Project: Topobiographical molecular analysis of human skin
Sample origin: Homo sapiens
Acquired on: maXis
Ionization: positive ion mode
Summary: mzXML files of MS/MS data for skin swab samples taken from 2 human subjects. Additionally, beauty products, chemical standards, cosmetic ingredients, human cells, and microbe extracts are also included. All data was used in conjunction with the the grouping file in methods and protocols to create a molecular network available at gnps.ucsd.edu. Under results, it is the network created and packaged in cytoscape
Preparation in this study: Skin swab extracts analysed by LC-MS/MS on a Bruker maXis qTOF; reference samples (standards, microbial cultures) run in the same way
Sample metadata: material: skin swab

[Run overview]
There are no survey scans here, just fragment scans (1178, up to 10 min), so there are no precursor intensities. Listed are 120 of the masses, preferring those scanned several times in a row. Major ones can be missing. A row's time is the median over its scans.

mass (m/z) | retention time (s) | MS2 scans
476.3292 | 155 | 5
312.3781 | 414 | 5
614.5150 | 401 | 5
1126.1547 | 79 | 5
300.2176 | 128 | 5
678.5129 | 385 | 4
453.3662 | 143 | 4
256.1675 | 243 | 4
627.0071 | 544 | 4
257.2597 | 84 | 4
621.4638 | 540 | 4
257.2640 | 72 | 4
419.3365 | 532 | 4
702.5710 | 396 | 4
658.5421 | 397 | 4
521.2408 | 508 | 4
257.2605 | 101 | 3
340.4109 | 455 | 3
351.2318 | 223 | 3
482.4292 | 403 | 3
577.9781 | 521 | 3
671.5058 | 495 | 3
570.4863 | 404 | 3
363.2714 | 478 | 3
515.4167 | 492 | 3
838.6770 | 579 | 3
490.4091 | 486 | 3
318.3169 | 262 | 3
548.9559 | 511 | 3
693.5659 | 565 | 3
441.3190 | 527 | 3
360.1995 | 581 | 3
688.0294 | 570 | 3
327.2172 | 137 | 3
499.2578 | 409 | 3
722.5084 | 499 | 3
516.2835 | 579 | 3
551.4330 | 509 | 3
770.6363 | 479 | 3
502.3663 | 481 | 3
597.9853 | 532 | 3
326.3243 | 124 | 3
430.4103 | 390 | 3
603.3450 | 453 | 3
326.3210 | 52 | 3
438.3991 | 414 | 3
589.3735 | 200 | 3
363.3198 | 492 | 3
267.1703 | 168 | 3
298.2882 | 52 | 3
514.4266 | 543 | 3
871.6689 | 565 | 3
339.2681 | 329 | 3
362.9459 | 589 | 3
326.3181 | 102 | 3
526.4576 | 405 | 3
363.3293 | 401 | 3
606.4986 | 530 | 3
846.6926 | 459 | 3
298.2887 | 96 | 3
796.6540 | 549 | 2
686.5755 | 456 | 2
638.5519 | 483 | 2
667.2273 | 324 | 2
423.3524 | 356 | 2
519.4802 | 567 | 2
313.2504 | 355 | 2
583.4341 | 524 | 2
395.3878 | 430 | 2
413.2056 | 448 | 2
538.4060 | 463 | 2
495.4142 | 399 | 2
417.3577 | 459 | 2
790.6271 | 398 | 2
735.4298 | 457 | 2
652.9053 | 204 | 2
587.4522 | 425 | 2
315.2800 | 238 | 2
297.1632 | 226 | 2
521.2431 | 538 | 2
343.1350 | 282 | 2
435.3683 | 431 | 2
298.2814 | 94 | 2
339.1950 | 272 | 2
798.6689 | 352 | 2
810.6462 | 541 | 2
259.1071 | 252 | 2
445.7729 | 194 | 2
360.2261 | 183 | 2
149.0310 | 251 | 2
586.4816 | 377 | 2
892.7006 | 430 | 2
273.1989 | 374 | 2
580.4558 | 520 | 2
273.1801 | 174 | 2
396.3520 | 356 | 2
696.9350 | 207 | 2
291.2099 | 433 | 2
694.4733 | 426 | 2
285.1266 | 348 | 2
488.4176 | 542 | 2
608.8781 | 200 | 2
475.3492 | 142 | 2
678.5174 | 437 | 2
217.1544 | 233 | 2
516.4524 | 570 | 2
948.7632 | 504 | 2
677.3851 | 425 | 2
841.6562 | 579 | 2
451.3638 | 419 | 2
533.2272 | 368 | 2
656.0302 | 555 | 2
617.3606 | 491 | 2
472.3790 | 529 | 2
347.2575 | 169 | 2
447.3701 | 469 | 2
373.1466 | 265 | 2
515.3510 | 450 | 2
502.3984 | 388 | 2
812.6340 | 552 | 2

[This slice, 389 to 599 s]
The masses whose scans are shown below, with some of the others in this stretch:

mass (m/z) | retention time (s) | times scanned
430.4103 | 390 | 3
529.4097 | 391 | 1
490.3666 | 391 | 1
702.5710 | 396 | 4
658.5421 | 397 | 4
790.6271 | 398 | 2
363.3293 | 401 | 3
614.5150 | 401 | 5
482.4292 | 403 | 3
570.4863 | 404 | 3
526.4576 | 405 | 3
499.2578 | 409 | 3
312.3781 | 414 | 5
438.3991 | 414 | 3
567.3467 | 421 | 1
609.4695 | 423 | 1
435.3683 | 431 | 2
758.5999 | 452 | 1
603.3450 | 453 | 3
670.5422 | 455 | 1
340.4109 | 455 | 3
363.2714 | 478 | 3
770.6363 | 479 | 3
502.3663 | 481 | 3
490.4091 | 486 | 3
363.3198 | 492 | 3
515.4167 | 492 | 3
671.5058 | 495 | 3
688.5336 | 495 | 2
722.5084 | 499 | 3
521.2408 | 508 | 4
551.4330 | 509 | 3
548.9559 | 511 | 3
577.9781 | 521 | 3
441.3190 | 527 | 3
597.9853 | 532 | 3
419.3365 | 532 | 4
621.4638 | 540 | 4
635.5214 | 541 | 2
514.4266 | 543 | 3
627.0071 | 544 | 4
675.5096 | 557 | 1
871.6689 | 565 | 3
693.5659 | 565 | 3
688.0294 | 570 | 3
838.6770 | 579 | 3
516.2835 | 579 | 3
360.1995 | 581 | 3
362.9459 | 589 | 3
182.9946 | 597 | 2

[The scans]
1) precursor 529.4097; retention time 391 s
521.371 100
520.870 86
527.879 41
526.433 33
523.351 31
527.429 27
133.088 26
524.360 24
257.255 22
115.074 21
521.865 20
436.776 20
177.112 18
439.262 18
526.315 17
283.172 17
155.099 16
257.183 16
Tentative composition C30H57O7+. This ion alone may not settle the call.

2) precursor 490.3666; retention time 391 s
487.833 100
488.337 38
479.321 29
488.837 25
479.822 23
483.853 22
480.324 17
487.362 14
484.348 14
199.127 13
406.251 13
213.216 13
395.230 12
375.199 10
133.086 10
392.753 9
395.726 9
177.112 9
Tentative composition C24H53NNaO7+. This ion alone may not settle the call. Some main peaks are unassigned, so the spectrum may be mixed.

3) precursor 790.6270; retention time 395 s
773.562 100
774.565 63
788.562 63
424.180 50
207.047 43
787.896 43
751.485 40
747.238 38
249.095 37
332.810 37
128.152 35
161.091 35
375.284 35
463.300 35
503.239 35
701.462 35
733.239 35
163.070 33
Tentative composition C44H89NO8P+. A better scan would help confirm this.

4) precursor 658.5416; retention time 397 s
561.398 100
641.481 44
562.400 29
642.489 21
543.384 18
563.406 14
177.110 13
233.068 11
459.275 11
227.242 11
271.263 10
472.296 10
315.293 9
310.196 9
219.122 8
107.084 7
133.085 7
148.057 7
Tentative composition C41H72NO5+. Some main peaks are unassigned, so the spectrum may be mixed.

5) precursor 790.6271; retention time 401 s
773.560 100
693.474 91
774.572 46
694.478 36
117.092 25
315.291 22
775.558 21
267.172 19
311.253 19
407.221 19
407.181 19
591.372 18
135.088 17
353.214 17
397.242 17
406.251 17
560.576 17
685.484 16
Tentative composition C44H89NO8P+. A better scan would help confirm this.

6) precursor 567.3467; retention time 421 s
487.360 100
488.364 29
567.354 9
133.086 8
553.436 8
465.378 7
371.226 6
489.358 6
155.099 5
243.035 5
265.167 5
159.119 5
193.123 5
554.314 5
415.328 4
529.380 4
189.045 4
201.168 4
Tentative composition C29H52NaO9+. This ion alone may not settle the call. (p = 0.59).
Peak formulas, by exact mass:
  m/z 133.086 C6H13O3+
  m/z 193.123 C12H17O2+
  m/z 371.226 C16H35O9+
  m/z 489.358 C28H50NaO5+

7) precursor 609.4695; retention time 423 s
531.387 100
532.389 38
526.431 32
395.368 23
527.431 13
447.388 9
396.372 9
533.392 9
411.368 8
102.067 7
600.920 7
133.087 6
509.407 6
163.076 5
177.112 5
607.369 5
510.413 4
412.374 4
Tentative composition C34H66NaO7+. This ion alone may not settle the call. Some main peaks are unassigned, so the spectrum may be mixed.

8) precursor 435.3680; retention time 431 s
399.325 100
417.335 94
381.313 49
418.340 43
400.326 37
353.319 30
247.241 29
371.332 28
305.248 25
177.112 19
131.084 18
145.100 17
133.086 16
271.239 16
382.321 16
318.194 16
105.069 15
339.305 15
Tentative composition C24H51O6+. A better scan would help confirm this. Some main peaks are unassigned, so the spectrum may be mixed.

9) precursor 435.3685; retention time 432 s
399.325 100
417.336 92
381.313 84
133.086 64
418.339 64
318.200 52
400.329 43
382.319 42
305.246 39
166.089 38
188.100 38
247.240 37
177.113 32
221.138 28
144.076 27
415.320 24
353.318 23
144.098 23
Tentative composition C24H51O6+. A better scan would help confirm this. Some main peaks are unassigned, so the spectrum may be mixed.

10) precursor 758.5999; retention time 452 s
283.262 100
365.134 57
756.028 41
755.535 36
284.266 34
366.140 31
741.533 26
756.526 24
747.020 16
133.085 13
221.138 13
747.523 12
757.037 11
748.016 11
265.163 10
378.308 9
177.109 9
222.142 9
Tentative composition C43H85NO7P+. A better scan would help confirm this.

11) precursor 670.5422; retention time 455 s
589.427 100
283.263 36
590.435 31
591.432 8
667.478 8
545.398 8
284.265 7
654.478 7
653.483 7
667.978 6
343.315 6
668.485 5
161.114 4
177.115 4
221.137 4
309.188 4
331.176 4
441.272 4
Tentative composition C35H76NO10+. Some main peaks are unassigned, so the spectrum may be mixed.

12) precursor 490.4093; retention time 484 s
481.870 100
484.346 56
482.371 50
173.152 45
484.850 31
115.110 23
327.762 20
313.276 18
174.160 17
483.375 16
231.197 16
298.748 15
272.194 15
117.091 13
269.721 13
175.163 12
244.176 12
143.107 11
Tentative composition C27H56NO6+. A better scan would help confirm this. Some main peaks are unassigned, so the spectrum may be mixed.

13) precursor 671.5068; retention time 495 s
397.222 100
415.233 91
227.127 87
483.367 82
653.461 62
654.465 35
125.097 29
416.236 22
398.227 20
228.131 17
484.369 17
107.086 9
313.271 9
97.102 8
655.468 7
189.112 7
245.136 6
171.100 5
Tentative composition C38H71O9+. (p = 0.54).
Peak formulas, by exact mass:
  m/z 97.102 C7H13+
  m/z 107.086 C8H11+
  m/z 125.097 C8H13O+
  m/z 171.100 C9H15O3+
  m/z 189.112 C9H17O4+
  m/z 227.127 C12H19O4+
  m/z 245.136 C12H21O5+
  m/z 313.271 C19H37O3+
  m/z 415.233 C21H35O8+
  m/z 483.367 C28H51O6+

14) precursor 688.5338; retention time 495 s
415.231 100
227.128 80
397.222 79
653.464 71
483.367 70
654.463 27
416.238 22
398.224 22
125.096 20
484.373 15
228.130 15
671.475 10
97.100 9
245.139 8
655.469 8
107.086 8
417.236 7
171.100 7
Tentative composition C38H74NO9+. Some main peaks are unassigned, so the spectrum may be mixed.

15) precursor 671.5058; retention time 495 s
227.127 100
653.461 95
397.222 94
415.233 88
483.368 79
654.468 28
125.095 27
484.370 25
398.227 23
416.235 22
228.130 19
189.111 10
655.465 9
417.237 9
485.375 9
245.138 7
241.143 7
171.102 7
Tentative composition C38H71O9+.

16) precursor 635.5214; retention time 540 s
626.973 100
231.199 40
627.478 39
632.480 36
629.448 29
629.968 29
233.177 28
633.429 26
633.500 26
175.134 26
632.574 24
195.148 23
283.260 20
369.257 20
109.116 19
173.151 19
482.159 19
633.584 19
Tentative composition C39H71O6+. A better scan would help confirm this.

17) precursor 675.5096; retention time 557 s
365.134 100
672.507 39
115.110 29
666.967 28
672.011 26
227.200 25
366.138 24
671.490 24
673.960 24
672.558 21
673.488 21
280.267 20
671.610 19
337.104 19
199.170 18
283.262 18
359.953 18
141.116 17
Tentative composition C39H72NaO7+. This ion alone may not settle the call.

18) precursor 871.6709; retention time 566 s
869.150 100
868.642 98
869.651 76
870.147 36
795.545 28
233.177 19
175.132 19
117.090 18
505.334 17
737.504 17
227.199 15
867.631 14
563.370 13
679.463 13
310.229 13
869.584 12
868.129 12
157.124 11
Tentative composition C55H92NaO6+. This ion alone may not settle the call.

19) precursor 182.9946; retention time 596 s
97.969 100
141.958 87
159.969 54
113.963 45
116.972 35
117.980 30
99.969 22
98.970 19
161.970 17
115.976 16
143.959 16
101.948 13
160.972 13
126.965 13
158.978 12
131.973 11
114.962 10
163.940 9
Reads as inorganic or metal-containing ion. (p = 0.80)

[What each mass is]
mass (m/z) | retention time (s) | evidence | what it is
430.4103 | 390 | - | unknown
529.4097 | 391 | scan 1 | tentatively C30H57O7+
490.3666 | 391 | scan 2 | tentatively C24H53NNaO7+ (the spectrum may be mixed)
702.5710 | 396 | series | likely a PEG-type polymer or detergent, one of a series with steps of C2H4O
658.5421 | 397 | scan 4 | tentatively C41H72NO5+ (the spectrum may be mixed), in a PEG-type series, so probably a contaminant
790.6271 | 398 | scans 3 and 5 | tentatively C44H89NO8P+
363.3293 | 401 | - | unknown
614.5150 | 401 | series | likely a PEG-type polymer or detergent, one of a series with steps of C2H4O
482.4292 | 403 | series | likely a PEG-type polymer or detergent, one of a series with steps of C2H4O
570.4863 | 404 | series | likely a PEG-type polymer or detergent, one of a series with steps of C2H4O
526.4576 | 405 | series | likely a PEG-type polymer or detergent, one of a series with steps of C2H4O
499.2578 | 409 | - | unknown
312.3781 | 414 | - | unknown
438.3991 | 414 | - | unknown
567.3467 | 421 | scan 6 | tentatively C29H52NaO9+
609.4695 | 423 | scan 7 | tentatively C34H66NaO7+ (the spectrum may be mixed)
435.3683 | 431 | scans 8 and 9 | tentatively C24H51O6+ (the spectrum may be mixed)
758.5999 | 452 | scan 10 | tentatively C43H85NO7P+
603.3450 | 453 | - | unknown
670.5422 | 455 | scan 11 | tentatively C35H76NO10+ (the spectrum may be mixed)
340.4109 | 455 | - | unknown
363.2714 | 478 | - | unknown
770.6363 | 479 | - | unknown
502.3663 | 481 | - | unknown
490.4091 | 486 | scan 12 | tentatively C27H56NO6+ (the spectrum may be mixed)
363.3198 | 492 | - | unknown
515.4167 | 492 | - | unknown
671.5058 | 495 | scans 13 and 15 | tentatively C38H71O9+
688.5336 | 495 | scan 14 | tentatively C38H74NO9+ (the spectrum may be mixed)
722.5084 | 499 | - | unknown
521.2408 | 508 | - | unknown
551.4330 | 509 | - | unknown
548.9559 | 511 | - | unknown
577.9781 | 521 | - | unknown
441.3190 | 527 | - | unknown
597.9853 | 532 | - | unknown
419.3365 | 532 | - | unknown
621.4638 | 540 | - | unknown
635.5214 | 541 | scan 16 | tentatively C39H71O6+
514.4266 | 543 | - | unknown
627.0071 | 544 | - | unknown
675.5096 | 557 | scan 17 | tentatively C39H72NaO7+
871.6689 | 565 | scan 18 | tentatively C55H92NaO6+
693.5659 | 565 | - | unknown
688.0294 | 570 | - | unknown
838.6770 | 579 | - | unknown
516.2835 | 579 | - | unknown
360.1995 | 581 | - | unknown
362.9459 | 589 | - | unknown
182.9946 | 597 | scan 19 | probably an inorganic or metal-containing ion